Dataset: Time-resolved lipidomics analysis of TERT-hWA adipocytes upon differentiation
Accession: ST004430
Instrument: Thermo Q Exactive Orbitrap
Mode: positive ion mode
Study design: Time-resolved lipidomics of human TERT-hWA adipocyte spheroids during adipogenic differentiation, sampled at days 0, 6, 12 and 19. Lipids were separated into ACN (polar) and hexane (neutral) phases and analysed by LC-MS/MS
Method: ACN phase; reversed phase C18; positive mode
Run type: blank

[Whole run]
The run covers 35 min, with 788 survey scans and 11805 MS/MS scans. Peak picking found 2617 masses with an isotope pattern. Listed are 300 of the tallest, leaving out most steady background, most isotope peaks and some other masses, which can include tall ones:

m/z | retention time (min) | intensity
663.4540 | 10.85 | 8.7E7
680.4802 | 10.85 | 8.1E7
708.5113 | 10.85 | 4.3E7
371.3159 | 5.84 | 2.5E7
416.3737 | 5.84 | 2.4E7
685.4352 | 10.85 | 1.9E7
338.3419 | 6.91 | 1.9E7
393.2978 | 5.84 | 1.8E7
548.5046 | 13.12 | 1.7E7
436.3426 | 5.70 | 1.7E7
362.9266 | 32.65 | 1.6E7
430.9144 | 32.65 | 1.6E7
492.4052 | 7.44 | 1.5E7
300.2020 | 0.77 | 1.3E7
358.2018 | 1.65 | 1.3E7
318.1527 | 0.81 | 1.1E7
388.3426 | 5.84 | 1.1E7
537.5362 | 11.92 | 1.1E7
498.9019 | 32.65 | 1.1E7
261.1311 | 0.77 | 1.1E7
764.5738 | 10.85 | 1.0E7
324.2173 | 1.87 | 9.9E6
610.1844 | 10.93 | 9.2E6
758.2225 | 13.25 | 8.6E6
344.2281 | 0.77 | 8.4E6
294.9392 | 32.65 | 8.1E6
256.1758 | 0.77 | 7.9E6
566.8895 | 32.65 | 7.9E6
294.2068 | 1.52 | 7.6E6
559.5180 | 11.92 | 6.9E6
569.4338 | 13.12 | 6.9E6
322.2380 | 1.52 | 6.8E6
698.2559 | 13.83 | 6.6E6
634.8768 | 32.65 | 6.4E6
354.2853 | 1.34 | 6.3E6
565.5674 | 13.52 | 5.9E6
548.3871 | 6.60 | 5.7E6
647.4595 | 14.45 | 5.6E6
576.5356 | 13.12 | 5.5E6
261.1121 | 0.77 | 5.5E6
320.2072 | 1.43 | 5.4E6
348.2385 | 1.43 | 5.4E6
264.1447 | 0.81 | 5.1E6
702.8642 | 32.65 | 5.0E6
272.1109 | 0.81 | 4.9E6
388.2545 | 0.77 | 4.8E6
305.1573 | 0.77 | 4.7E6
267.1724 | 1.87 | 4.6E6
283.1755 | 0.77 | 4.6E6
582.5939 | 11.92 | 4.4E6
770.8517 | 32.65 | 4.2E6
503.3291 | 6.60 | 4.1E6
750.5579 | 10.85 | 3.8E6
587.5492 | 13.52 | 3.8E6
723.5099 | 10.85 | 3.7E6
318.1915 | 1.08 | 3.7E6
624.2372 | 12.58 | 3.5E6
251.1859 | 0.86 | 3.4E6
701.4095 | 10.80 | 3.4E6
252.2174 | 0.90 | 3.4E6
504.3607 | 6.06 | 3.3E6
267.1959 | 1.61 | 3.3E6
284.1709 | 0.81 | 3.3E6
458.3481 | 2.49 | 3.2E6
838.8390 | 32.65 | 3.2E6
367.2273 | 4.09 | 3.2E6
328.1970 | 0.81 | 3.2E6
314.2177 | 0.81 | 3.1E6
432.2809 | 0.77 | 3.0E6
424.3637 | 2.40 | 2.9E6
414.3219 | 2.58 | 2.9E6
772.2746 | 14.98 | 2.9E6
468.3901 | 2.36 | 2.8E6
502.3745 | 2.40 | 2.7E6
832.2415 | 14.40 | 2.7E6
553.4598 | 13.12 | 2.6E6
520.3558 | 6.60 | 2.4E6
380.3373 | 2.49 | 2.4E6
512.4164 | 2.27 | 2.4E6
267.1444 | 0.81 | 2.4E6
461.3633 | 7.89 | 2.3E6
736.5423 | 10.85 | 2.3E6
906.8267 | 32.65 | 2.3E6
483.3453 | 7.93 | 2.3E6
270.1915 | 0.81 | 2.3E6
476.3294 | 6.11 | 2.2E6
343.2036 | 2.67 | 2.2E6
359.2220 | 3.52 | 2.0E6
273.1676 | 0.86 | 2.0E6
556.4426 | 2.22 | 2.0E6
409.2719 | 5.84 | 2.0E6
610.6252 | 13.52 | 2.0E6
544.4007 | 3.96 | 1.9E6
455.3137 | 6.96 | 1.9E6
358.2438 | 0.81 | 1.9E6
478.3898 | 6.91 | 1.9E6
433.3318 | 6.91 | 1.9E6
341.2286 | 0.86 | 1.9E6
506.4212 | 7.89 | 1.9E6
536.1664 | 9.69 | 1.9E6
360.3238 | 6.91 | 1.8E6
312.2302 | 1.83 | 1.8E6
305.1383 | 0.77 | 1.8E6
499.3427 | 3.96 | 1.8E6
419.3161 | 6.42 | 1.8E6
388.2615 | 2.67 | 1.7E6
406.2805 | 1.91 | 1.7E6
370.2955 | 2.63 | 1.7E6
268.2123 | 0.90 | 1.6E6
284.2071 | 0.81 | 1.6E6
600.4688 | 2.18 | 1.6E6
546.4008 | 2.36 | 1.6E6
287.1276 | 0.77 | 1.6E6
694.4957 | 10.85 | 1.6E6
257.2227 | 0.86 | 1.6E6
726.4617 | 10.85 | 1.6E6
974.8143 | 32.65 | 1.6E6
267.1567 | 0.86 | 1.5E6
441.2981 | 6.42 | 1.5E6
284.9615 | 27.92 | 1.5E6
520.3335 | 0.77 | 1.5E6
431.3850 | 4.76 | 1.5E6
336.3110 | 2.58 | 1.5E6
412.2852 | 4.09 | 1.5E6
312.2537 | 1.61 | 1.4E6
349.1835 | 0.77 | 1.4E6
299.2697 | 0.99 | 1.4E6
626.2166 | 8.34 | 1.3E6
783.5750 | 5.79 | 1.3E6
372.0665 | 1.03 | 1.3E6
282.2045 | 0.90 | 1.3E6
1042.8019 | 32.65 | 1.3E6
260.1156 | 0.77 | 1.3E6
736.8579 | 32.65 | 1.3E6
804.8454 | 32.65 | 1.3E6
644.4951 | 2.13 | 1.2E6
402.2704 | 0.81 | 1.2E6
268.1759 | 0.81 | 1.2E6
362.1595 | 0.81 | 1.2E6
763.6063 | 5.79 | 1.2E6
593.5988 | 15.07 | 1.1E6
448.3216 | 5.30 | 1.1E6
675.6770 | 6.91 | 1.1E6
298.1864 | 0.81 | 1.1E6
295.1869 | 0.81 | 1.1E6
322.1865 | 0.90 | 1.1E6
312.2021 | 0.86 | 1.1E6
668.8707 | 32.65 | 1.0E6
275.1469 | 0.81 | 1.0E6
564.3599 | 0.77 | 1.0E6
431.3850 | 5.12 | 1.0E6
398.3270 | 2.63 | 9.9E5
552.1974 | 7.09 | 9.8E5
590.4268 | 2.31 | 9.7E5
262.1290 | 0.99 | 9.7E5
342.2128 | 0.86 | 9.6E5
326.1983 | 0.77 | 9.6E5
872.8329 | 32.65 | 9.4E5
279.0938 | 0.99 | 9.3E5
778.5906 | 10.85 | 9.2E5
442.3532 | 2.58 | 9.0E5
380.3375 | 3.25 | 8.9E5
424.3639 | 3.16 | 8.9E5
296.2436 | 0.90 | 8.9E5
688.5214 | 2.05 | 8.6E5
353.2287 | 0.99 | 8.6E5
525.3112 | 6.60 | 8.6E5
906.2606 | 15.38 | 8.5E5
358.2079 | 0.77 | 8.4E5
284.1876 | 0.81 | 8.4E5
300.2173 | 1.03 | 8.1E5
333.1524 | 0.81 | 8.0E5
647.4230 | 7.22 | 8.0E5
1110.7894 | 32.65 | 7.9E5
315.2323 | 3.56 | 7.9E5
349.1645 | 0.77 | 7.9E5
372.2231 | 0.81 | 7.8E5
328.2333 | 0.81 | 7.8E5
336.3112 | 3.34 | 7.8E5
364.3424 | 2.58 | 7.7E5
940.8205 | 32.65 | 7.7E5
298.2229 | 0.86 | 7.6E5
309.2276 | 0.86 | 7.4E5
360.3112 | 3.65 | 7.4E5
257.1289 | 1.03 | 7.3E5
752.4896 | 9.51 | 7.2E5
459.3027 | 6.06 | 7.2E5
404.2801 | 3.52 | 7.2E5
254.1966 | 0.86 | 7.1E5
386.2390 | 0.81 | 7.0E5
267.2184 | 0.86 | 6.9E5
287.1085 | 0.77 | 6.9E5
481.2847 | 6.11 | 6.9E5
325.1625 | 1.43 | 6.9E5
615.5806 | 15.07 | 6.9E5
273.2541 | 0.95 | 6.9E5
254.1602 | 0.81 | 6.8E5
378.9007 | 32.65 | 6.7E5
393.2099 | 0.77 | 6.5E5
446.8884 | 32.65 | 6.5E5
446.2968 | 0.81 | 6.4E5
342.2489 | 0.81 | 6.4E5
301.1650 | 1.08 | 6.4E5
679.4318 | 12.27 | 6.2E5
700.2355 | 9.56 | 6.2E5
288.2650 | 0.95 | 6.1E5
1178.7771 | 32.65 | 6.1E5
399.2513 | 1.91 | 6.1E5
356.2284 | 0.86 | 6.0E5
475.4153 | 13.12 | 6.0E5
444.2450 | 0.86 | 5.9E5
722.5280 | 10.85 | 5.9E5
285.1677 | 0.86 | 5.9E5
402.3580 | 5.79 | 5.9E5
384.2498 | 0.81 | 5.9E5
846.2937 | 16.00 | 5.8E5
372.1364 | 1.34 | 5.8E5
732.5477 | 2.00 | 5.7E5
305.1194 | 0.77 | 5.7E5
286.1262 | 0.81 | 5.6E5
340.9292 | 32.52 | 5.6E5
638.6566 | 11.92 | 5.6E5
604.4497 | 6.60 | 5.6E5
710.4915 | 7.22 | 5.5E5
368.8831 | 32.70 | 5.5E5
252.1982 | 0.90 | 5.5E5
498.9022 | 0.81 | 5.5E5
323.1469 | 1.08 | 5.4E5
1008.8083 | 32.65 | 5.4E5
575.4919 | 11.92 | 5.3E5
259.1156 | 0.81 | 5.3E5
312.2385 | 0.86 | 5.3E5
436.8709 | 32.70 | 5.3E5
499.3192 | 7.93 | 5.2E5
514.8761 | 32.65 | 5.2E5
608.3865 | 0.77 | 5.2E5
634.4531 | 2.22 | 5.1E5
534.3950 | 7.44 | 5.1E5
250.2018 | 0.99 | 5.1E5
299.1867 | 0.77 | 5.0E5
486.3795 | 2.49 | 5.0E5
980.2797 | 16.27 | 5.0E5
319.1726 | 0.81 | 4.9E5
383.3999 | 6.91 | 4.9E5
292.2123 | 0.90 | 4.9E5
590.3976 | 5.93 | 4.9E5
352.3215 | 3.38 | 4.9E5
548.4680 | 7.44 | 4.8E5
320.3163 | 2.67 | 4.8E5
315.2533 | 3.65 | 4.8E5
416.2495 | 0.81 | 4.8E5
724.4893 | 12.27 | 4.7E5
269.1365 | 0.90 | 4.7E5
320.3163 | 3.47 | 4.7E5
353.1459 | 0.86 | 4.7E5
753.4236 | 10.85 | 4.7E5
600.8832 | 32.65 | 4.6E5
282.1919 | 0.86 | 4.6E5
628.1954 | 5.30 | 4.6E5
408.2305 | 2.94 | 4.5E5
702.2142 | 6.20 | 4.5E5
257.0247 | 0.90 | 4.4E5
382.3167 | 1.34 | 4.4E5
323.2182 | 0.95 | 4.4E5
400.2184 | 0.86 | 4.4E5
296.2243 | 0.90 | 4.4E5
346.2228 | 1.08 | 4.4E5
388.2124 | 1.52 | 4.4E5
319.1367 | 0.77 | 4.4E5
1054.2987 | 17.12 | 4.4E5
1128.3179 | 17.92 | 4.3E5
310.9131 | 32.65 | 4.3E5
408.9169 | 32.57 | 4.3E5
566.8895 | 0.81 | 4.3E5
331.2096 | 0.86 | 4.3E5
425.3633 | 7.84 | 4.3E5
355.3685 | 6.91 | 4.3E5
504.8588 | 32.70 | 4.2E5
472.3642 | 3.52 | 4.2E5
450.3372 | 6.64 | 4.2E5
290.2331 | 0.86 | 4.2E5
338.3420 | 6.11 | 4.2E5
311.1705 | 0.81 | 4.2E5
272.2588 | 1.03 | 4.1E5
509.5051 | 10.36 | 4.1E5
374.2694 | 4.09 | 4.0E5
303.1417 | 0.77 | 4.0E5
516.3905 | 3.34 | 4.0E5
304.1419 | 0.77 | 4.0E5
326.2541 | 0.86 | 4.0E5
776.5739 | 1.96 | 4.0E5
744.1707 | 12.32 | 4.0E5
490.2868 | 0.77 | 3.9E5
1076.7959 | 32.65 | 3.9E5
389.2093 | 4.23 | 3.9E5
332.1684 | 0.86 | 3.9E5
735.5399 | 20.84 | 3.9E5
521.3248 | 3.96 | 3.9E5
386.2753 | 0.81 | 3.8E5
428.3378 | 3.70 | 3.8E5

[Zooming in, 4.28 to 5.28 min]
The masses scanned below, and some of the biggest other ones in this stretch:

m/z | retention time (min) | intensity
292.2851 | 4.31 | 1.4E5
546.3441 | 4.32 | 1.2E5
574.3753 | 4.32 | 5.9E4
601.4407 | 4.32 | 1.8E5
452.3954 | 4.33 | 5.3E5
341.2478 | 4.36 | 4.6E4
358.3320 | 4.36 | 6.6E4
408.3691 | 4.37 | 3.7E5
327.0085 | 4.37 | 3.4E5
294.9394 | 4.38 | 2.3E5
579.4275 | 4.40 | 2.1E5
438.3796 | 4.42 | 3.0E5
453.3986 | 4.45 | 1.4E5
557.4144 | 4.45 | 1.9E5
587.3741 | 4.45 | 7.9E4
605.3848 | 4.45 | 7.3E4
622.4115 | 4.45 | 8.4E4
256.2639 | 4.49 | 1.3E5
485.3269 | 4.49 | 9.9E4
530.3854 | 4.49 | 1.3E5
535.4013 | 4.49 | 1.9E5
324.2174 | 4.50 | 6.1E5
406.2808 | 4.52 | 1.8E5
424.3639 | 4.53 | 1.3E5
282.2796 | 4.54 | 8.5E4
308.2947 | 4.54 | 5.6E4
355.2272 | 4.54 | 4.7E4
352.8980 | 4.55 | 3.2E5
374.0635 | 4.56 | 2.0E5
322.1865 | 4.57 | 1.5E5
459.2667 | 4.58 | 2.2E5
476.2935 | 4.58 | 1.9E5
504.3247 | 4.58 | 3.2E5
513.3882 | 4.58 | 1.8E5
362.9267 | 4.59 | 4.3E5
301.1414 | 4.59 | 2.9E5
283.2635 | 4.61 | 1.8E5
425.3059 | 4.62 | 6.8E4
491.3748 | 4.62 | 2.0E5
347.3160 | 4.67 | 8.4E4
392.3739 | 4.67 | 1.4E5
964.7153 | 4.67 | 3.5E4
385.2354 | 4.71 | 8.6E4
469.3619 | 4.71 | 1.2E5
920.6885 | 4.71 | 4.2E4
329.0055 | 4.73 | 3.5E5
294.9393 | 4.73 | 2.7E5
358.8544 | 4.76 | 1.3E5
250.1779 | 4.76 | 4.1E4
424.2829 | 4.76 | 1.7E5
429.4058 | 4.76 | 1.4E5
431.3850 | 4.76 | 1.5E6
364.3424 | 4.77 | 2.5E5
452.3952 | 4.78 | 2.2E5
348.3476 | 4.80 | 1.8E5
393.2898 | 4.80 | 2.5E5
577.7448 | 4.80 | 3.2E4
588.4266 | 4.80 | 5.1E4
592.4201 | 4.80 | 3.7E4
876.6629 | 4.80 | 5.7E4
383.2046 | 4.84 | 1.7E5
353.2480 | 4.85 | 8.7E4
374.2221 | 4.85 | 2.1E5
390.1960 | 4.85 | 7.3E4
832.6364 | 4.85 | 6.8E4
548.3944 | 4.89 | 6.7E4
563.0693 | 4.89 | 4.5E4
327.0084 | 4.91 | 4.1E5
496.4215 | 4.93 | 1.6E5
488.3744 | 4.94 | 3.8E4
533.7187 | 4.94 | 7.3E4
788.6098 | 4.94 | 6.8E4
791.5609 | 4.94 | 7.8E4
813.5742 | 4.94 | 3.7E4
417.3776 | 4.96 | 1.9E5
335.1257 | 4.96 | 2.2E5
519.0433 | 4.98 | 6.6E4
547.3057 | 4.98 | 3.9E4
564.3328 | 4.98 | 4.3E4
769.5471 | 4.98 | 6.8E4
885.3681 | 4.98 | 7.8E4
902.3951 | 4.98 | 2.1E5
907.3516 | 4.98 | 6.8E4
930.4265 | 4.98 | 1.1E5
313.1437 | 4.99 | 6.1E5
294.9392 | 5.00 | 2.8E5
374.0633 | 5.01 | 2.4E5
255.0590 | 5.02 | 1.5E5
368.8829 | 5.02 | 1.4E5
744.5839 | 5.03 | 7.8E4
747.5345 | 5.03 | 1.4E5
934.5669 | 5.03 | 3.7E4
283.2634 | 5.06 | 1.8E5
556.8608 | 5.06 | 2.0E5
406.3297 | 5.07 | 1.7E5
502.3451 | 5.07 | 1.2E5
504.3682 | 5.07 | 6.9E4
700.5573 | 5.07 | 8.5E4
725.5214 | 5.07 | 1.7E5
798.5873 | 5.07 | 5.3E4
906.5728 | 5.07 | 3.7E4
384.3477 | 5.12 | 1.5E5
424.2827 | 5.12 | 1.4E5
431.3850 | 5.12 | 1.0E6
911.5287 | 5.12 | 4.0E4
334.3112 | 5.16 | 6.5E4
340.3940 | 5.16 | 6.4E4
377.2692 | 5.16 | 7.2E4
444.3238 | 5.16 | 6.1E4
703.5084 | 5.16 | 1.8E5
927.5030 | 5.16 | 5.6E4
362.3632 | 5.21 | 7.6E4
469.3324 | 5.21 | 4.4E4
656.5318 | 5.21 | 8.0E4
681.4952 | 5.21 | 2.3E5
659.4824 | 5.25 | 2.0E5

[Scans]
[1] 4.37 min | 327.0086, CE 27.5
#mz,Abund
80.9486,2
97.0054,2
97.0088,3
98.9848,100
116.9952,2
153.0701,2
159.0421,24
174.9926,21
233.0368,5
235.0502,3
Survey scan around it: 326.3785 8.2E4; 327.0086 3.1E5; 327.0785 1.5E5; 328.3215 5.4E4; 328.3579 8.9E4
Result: Tentative composition C9H19Cl3O4P+.

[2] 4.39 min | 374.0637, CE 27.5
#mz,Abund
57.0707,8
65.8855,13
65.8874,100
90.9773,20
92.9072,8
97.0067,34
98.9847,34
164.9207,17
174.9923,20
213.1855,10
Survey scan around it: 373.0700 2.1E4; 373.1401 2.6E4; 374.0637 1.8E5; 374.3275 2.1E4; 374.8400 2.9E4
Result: Likely inorganic or metal-containing ion. Confidence 0.65.

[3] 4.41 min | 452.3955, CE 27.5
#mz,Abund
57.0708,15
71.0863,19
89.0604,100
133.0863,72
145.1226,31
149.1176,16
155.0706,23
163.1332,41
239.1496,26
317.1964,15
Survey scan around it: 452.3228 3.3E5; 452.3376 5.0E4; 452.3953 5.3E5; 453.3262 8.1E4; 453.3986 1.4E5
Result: Ion C24H54NO6+, likely [M+NH4]+ of C24H50O6; structure open. Confidence 0.79.
Peak assignments: 57.0708 C4H9+; 71.0863 C5H11+; 145.1226 C8H17O2+; 149.1176 C7H17O3+; 155.0706 C8H11O3+; 163.1332 C8H19O3+; 239.1496 C10H23O6+
Structure candidates for C24H50O6 [M+NH4]+, most likely first: CCCCCCCCCCCCCCOCCOCCOCCOCCOCCO 20%; CCCCCCCCCCOCCOCCOCCOCCOCCOCCCC 9%; something else 71%

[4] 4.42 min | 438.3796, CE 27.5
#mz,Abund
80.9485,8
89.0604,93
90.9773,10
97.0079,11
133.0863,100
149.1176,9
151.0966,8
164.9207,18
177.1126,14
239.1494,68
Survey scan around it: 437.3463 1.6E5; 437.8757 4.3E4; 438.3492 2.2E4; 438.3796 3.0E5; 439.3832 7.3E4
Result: Ion C23H52NO6+, likely [M+NH4]+ of C23H48O6; structure open. Confidence 0.84.
Peak assignments: 149.1176 C7H17O3+; 151.0966 C6H15O4+; 239.1494 C10H23O6+ (loss of C13H29N)
Structure candidates for C23H48O6 [M+NH4]+, most likely first: 2-[2-[2-[2-(2-tridecoxyethoxy)ethoxy]ethoxy]ethoxy]ethanol, CCCCCCCCCCCCCOCCOCCOCCOCCOCCO 15%; CCCCCCCCCCCC(C)OCCOCCOCCOCCOCCO (in silico) 8%; something else 77%

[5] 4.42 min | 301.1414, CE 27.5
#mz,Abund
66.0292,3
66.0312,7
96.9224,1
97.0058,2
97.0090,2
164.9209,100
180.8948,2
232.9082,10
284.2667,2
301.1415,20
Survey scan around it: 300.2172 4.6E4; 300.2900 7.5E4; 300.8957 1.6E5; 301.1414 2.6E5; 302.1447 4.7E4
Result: Ion formula C16H22NaO4+; adduct and structure open. Another ion of the same compound would help confirm this. Much of the strong signal is not assigned to this ion.

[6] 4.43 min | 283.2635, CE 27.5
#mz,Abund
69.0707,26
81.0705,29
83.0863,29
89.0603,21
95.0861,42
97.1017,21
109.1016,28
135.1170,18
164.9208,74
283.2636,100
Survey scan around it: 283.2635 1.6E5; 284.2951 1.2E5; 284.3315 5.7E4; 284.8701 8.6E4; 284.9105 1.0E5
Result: Ion C18H35O2+, likely [M+H]+ of C18H34O2; structure open. Confidence 0.92.
Peak assignments: 69.0707 C5H9+; 81.0705 C6H9+; 83.0863 C6H11+; 95.0861 C7H11+ (loss of C11H24O2); 97.1017 C7H13+ (loss of C11H22O2); 109.1016 C8H13+ (loss of C10H22O2); 135.1170 C10H15+; 283.2636 C18H35O2+ (precursor)

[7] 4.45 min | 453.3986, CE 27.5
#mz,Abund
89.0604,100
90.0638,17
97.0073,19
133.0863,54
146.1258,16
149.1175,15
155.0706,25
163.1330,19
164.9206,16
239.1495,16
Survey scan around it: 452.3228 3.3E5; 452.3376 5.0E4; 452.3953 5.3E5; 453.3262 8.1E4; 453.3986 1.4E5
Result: Ion C24H54NO6+, likely [M+NH4]+ of C24H50O6; structure open. The selected precursor is its M+1 isotope peak. Confidence 0.75.

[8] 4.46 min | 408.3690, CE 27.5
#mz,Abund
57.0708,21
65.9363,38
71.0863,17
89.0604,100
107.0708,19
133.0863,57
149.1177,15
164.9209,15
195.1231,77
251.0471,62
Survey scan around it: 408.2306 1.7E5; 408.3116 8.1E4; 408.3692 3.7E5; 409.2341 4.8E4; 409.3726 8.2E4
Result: Tentative composition C22H50NO5+. Confidence 0.64.
Peak assignments: 57.0708 C4H9+; 71.0863 C5H11+; 107.0708 C4H11O3+; 149.1177 C7H17O3+; 195.1231 C8H19O5+
Structure candidates for C22H46O5 [M+NH4]+, most likely first: 2-[2-[2-(2-tetradecoxyethoxy)ethoxy]ethoxy]ethanol, CCCCCCCCCCCCCCOCCOCCOCCOCCO 39%; CCCCCCCCCCCCC(C)OCCOCCOCCOCCO (in silico) 3%; something else 58%

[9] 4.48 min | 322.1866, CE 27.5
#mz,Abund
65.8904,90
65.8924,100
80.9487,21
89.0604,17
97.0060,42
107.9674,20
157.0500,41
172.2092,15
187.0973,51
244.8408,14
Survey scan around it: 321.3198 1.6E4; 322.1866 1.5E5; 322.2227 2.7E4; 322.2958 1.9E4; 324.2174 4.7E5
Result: Fragments with one fitting formula: 89.0604 C4H9O2+. Commonly read as 89.0604 (polyethylene glycol unit), though other structures fit.

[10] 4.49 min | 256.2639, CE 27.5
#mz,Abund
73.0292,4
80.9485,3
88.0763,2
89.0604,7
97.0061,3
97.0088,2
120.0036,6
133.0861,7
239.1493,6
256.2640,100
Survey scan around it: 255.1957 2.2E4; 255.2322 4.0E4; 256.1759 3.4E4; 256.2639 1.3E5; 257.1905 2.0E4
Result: Fragments with one fitting formula: 88.0763 C4H10NO+.

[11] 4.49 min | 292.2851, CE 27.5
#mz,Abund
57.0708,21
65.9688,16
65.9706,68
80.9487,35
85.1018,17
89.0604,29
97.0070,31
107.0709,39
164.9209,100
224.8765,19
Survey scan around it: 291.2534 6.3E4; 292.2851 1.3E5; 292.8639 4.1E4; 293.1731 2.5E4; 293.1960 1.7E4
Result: Ion formula C16H38NO3+; adduct and structure open. This scan alone may not settle the call. Much of the strong signal is not assigned to this ion.

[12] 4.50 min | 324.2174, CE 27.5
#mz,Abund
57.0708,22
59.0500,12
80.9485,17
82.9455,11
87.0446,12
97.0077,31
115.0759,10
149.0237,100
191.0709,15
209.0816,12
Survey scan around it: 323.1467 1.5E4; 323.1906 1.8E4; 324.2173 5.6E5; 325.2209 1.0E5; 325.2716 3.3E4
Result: Ion C18H30NO4+, likely [M+NH4]+ of C18H26O4; structure open. Confidence 0.81. Class: Benzene and substituted derivatives. This scan alone may not settle the call.
Peak assignments: 57.0708 C4H9+; 59.0500 C3H7O+; 87.0446 C4H7O2+; 115.0759 C6H11O2+; 149.0237 C8H5O3+; 209.0816 C11H13O4+ (loss of C7H17N)

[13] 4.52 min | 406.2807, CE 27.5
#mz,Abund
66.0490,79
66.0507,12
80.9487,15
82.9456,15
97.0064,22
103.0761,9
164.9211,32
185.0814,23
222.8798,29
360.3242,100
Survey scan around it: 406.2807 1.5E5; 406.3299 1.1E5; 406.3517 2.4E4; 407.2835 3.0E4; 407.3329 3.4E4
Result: Tentative composition C20H40NO7+. This spectrum alone may not be enough to confirm it. Much of the strong signal is not assigned to this ion. The spectrum may be mixed.

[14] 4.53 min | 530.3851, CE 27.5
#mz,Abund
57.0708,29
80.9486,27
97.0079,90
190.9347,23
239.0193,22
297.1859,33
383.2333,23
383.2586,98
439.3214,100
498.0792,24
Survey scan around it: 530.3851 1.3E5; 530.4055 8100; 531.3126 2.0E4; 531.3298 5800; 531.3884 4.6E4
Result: Tentative composition C32H52NO5+.

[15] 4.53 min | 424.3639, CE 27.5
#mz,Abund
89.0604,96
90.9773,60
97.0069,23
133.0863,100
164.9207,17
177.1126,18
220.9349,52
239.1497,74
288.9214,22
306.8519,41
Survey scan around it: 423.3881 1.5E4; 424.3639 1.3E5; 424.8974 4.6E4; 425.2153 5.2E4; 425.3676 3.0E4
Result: [M+NH4]+ of C22H46O6; a weak lead is Laureth-5, CCCCCCCCCCCCOCCOCCOCCOCCOCCO or something close to it. Confidence 0.59.
Peak assignments: 239.1497 C10H23O6+ (loss of C12H27N)

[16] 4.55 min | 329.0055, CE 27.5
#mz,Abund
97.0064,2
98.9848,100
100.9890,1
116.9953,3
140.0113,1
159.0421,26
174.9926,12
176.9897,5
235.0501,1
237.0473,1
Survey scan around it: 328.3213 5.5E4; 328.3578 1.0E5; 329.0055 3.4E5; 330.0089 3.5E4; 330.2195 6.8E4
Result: Tentative composition C9H19Cl3O4P+. The selected precursor is its M+2 isotope peak.

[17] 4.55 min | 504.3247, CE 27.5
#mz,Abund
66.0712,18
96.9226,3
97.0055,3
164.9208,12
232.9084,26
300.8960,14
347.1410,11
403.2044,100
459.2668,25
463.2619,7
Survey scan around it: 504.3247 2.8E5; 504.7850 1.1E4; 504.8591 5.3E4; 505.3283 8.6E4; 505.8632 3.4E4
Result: Ranked ion formulas (unconfirmed): C29H47NO4P+ 0.34. Neutral losses: C2H7N to 459.2668.

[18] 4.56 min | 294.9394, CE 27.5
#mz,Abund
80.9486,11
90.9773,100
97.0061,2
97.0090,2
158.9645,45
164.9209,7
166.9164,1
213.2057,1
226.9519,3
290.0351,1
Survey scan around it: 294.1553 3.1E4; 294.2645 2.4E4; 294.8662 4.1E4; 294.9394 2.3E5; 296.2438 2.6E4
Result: Likely salt cluster ion. Confidence 0.80.

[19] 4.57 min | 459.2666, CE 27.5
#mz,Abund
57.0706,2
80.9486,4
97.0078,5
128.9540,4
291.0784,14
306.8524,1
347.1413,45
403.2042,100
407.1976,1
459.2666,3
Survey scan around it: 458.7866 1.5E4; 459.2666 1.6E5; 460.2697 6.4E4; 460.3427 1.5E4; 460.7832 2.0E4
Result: Tentative composition C27H40O4P+. Confidence 0.54.
Peak assignments: 291.0784 C15H16O4P+ (loss of C12H24); 347.1413 C19H24O4P+ (loss of C8H16); 403.2042 C23H32O4P+ (loss of C4H8); 459.2666 C27H40O4P+ (precursor)

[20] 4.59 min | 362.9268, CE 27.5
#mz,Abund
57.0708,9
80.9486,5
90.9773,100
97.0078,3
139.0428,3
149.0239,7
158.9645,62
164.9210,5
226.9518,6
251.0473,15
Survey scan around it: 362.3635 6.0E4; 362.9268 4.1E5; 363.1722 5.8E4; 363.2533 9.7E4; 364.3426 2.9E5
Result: Likely salt cluster ion. Confidence 0.94.

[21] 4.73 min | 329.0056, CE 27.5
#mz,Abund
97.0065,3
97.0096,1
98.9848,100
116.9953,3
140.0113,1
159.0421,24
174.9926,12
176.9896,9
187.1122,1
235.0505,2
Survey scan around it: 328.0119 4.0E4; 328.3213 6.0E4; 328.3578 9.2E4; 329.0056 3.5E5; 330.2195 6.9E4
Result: Tentative composition C9H19Cl3O4P+. The selected precursor is its M+2 isotope peak.

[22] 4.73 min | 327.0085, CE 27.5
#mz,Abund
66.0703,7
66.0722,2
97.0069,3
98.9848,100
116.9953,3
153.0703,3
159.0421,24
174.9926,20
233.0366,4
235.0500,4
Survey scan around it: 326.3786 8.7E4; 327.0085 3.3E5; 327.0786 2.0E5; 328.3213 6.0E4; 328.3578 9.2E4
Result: Tentative composition C9H19Cl3O4P+.

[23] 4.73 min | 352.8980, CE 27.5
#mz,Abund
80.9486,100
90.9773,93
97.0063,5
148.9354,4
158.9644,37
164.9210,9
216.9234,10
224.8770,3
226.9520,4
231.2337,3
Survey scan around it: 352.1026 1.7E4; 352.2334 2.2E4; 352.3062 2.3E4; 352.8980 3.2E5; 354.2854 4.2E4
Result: Likely inorganic or metal-containing ion. Confidence 0.80.

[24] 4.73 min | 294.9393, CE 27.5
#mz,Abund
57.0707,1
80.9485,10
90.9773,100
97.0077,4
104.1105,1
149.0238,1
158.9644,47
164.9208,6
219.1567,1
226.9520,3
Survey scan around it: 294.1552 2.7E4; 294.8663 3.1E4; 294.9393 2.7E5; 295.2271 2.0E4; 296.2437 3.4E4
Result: Likely salt cluster ion. Confidence 0.80.

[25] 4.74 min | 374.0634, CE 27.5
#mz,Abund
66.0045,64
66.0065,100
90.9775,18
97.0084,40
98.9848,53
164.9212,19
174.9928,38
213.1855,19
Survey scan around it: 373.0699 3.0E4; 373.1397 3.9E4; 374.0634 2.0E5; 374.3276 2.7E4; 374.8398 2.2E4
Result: Likely inorganic or metal-containing ion. This scan alone may not settle the call. Confidence 0.78.

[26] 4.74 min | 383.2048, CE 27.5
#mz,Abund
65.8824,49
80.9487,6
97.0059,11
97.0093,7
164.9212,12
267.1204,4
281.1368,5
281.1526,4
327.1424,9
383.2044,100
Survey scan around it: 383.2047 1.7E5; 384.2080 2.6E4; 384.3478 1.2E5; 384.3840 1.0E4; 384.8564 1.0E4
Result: Ion formula C18H32NaO7+; adduct and structure open. This scan alone may not settle the call.

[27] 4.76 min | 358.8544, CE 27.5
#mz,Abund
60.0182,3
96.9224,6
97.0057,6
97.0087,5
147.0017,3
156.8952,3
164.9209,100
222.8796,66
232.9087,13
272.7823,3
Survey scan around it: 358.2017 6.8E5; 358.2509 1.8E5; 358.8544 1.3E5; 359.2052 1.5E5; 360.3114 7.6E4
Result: Likely inorganic or metal-containing ion. Confidence 0.80. The spectrum may be mixed.

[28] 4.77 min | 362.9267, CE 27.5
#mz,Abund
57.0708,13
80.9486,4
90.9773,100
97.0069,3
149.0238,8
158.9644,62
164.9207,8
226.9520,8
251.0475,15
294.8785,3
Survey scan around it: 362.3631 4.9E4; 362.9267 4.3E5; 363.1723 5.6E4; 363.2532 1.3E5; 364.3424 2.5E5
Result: Likely salt cluster ion. Confidence 0.94.

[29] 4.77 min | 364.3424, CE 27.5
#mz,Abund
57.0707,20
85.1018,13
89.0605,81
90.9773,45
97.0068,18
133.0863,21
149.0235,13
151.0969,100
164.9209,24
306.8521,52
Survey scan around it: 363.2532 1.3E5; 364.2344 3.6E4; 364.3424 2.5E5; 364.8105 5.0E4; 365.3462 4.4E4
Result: [M+NH4]+ of C20H42O4; a weak lead is 2-[2-(2-tetradecoxyethoxy)ethoxy]ethanol, CCCCCCCCCCCCCCOCCOCCOCCO or something close to it. Confidence 0.60.
Peak assignments: 57.0707 C4H9+; 85.1018 C6H13+; 151.0969 C6H15O4+

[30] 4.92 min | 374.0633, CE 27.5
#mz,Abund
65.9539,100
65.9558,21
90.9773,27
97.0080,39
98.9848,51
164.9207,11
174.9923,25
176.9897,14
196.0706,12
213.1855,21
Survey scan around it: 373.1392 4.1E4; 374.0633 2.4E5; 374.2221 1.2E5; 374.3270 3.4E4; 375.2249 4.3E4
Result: Likely inorganic or metal-containing ion. This scan alone may not settle the call. Confidence 0.78.

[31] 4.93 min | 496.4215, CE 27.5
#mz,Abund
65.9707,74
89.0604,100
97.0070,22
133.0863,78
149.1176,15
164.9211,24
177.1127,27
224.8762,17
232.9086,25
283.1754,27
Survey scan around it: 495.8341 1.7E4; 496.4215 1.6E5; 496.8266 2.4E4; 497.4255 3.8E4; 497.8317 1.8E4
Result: Ion C26H58NO7+, likely [M+NH4]+ of C26H54O7; structure open. Confidence 0.89.
Peak assignments: 149.1176 C7H17O3+; 283.1754 C12H27O7+

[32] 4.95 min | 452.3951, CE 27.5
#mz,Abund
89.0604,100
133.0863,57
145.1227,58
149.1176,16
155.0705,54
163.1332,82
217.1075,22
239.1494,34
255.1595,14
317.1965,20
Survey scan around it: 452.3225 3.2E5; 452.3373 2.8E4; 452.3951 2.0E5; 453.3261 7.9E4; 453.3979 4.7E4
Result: Ion C24H54NO6+, likely [M+NH4]+ of C24H50O6; structure open. Confidence 0.79. The spectrum may be mixed.
Peak assignments: 145.1227 C8H17O2+; 149.1176 C7H17O3+; 155.0705 C8H11O3+; 163.1332 C8H19O3+; 239.1494 C10H23O6+
Structure candidates for C24H50O6 [M+NH4]+, most likely first: CCCCCCCCCCCCCCOCCOCCOCCOCCOCCO 19%; CCCCCCCCCCOCCOCCOCCOCCOCCOCCCC 9%; something else 72%

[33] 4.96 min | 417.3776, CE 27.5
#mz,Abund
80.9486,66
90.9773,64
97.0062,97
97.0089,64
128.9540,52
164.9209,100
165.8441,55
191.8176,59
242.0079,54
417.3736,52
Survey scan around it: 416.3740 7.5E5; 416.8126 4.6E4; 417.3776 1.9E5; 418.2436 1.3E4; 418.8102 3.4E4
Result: Tentative composition C24H50NO4+. The selected precursor is its M+1 isotope peak.

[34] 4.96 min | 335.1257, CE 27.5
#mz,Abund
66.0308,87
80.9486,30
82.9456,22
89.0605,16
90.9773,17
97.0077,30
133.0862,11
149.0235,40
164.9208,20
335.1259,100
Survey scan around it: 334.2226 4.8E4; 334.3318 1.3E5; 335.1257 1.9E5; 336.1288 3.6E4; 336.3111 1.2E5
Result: Ion formula C19H20NaO4+; adduct and structure open. Another ion of the same compound would help confirm this.

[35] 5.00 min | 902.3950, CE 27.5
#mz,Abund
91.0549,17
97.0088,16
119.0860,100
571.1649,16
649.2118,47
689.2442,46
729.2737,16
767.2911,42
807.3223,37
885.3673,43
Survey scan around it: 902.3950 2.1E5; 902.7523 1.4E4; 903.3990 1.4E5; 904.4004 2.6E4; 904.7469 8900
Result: Tentative composition C53H62NO8P2+. Another ion of the same compound would help confirm this. Confidence 0.72.
Peak assignments: 91.0549 C7H7+; 119.0860 C9H11+; 571.1649 C29H33O8P2+; 649.2118 C35H39O8P2+; 689.2442 C38H43O8P2+; 767.2911 C44H49O8P2+ (loss of C9H13N); 807.3223 C47H53O8P2+ (loss of C6H9N)

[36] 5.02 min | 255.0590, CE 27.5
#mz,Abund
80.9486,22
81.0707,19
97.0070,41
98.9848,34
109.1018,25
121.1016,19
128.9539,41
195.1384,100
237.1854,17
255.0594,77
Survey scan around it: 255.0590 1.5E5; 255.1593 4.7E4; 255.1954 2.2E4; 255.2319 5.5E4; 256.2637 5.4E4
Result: Not annotated. The spectrum may be mixed.

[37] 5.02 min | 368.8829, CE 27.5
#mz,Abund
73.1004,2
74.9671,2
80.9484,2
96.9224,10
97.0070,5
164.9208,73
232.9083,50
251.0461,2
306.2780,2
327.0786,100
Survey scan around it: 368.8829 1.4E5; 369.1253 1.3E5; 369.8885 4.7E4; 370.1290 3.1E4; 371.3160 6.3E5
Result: Likely inorganic or metal-containing ion. Confidence 0.80. The spectrum may be mixed.

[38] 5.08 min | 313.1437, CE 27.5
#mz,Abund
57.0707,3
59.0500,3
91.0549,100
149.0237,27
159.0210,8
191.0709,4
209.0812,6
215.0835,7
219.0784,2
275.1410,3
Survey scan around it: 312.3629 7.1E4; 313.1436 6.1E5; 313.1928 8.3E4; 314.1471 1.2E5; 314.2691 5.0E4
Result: [M+H]+ of C19H20O4; probably Benzyl butyl phthalate, CCCCOC(=O)c1ccccc1C(=O)OCc1ccccc1 or a near isomer. Confidence 0.83.
Peak assignments: 91.0549 C7H7+; 149.0237 C8H5O3+ (loss of C11H16O); 209.0812 C11H13O4+ (loss of C8H8)

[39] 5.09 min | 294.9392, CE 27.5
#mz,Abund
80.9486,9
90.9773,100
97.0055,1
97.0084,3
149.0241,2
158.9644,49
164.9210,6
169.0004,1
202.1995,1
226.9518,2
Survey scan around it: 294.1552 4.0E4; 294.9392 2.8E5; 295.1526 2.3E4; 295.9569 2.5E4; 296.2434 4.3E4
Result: Likely salt cluster ion. Confidence 0.80.

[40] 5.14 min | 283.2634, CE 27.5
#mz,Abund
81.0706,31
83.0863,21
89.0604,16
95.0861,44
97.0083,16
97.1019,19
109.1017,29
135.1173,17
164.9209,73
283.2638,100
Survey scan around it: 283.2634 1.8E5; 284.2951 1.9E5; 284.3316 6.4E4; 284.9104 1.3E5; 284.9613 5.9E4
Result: Ion C18H35O2+, likely [M+H]+ of C18H34O2; structure open. Confidence 0.92.
Peak assignments: 81.0706 C6H9+; 83.0863 C6H11+; 95.0861 C7H11+ (loss of C11H24O2); 97.1019 C7H13+ (loss of C11H22O2); 109.1017 C8H13+ (loss of C10H22O2); 135.1173 C10H15+; 283.2638 C18H35O2+ (precursor)

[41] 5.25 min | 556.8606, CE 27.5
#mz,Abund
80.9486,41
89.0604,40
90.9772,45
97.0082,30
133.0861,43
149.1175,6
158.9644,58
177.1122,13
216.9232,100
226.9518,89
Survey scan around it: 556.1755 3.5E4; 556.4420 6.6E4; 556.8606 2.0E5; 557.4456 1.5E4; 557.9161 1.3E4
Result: Likely inorganic or metal-containing ion. Confidence 0.80.

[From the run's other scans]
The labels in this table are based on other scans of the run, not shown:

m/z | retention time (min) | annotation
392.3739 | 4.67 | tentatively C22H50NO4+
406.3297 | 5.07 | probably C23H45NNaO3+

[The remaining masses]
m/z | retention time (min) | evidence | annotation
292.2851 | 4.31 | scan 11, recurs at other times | probably C16H38NO3+ (the spectrum may be mixed) (perhaps background, or a peak's tail)
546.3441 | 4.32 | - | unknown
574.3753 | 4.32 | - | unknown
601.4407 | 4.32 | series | probably a PEG-type polymer or detergent, one of a series with steps of C2H4O
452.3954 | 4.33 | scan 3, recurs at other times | probably C24H50O6 [M+NH4]+ (perhaps background, or a peak's tail)
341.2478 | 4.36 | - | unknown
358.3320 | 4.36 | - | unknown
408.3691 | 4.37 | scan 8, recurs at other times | tentatively C22H50NO5+ (perhaps background, or a peak's tail)
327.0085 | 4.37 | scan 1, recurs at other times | tentatively C9H19Cl3O4P+ (perhaps background, or a peak's tail)
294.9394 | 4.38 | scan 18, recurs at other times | probably a salt cluster ion (perhaps background, or a peak's tail)
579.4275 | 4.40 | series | probably a PEG-type polymer or detergent, one of a series with steps of C2H4O
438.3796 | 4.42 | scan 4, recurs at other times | probably C23H48O6 [M+NH4]+ (perhaps background, or a peak's tail)
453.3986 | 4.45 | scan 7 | perhaps an isotope peak of C24H54NO6+
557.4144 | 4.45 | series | probably a PEG-type polymer or detergent, one of a series with steps of C2H4O
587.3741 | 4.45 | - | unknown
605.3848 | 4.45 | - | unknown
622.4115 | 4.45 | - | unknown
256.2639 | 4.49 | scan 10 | unknown
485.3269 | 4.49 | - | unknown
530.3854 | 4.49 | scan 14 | tentatively C32H52NO5+
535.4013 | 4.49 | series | probably a PEG-type polymer or detergent, one of a series with steps of C2H4O
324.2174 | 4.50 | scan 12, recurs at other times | probably C18H26O4 [M+NH4]+ (perhaps background, or a peak's tail)
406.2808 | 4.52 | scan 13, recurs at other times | tentatively C20H40NO7+ (the spectrum may be mixed) (perhaps background, or a peak's tail)
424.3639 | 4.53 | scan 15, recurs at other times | tentatively Laureth-5 or an isomer, C22H46O6 [M+NH4]+, usually a lab contaminant (perhaps background, or a peak's tail)
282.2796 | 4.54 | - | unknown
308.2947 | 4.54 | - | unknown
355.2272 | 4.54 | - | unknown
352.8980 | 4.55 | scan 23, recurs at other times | probably an inorganic or metal-containing ion (perhaps background, or a peak's tail)
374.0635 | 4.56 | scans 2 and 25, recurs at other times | probably an inorganic or metal-containing ion (perhaps background, or a peak's tail)
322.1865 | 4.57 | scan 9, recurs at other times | unknown (perhaps background, or a peak's tail)
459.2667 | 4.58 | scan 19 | tentatively C27H40O4P+
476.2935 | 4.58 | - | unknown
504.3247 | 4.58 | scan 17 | unknown
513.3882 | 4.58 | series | probably a PEG-type polymer or detergent, one of a series with steps of C2H4O
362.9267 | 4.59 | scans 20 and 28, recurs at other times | probably a salt cluster ion (perhaps background, or a peak's tail)
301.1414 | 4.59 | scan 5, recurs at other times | probably C16H22NaO4+ (the spectrum may be mixed) (perhaps background, or a peak's tail)
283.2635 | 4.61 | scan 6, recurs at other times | probably C18H34O2 [M+H]+ (perhaps background, or a peak's tail)
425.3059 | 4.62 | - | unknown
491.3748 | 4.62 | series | probably a PEG-type polymer or detergent, one of a series with steps of C2H4O
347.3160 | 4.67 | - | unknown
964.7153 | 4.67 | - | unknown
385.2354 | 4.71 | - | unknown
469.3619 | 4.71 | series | probably a PEG-type polymer or detergent, one of a series with steps of C2H4O
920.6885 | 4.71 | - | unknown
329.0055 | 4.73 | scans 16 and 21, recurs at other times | perhaps an isotope peak of C9H19Cl3O4P+ (perhaps background, or a peak's tail)
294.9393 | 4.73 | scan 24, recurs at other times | probably a salt cluster ion (perhaps background, or a peak's tail)
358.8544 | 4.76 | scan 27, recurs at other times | probably an inorganic or metal-containing ion (perhaps background, or a peak's tail)
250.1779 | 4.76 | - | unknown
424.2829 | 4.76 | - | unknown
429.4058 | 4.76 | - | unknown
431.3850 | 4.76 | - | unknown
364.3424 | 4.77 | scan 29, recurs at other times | tentatively 2-[2-(2-tetradecoxyethoxy)ethoxy]ethanol or an isomer, C20H42O4 [M+NH4]+, usually a lab contaminant (perhaps background, or a peak's tail)
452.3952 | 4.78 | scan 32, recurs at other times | probably C24H50O6 [M+NH4]+ (the spectrum may be mixed) (perhaps background, or a peak's tail)
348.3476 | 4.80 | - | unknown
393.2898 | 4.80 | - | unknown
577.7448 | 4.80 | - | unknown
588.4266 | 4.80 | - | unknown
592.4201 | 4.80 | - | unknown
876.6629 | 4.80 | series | probably a PEG-type polymer or detergent, one of a series with steps of C2H4O
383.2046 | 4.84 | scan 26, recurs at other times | probably C18H32NaO7+ (perhaps background, or a peak's tail)
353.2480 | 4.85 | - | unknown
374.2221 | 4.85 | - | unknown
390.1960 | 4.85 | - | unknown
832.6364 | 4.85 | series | probably a PEG-type polymer or detergent, one of a series with steps of C2H4O
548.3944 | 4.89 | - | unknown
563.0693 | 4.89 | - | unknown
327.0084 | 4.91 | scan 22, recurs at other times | tentatively C9H19Cl3O4P+ (perhaps background, or a peak's tail)
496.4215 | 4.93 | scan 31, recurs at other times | probably C26H54O7 [M+NH4]+ (perhaps background, or a peak's tail)
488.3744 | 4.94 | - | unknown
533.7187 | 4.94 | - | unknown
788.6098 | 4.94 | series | probably a PEG-type polymer or detergent, one of a series with steps of C2H4O
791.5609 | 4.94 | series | probably a PEG-type polymer or detergent, one of a series with steps of C2H4O
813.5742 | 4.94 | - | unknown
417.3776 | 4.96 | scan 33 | perhaps an isotope peak of C24H50NO4+
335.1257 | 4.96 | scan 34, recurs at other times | probably C19H20NaO4+ (perhaps background, or a peak's tail)
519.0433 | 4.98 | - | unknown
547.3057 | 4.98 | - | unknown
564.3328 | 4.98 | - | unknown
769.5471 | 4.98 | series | probably a PEG-type polymer or detergent, one of a series with steps of C2H4O
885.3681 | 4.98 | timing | probably [M+H]+ of the molecule that gives 902.3951 (tentatively C53H58O8P2)
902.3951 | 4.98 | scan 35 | tentatively C53H62NO8P2+, which with 885.3681 and 907.3516 fits [M+NH4]+ of C53H58O8P2
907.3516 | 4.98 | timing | probably [M+Na]+ of the molecule that gives 902.3951 (tentatively C53H58O8P2)
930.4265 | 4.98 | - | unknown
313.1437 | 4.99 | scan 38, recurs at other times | likely Benzyl butyl phthalate or an isomer, C19H20O4 [M+H]+, usually a lab contaminant (perhaps background, or a peak's tail)
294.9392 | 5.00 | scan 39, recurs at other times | probably a salt cluster ion (perhaps background, or a peak's tail)
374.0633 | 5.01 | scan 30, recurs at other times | probably an inorganic or metal-containing ion (perhaps background, or a peak's tail)
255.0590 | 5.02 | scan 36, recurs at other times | unknown (perhaps background, or a peak's tail)
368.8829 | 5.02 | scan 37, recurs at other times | probably an inorganic or metal-containing ion (perhaps background, or a peak's tail)
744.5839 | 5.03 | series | probably a PEG-type polymer or detergent, one of a series with steps of C2H4O
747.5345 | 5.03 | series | probably a PEG-type polymer or detergent, one of a series with steps of C2H4O
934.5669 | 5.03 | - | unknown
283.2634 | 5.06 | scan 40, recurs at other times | probably C18H34O2 [M+H]+ (perhaps background, or a peak's tail)
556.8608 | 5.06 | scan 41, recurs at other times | probably an inorganic or metal-containing ion (perhaps background, or a peak's tail)
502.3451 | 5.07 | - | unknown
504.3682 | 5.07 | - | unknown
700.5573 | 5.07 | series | probably a PEG-type polymer or detergent, one of a series with steps of C2H4O
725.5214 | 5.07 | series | probably a PEG-type polymer or detergent, one of a series with steps of C2H4O
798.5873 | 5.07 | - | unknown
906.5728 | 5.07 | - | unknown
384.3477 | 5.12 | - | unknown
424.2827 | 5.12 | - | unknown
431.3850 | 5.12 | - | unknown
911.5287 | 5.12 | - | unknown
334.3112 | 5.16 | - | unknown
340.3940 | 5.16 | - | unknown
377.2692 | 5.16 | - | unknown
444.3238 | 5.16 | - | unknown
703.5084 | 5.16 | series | probably a PEG-type polymer or detergent, one of a series with steps of C2H4O
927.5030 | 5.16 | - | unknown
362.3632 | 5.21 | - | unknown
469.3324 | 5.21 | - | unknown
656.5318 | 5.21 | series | probably a PEG-type polymer or detergent, one of a series with steps of C2H4O
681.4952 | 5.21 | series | probably a PEG-type polymer or detergent, one of a series with steps of C2H4O
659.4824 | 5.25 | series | probably a PEG-type polymer or detergent, one of a series with steps of C2H4O

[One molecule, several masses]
- At 4.98 min, 3 masses probably come from one molecule, C53H58O8P2: 902.3951 [M+NH4]+, 885.3681 [M+H]+ and 907.3516 [M+Na]+.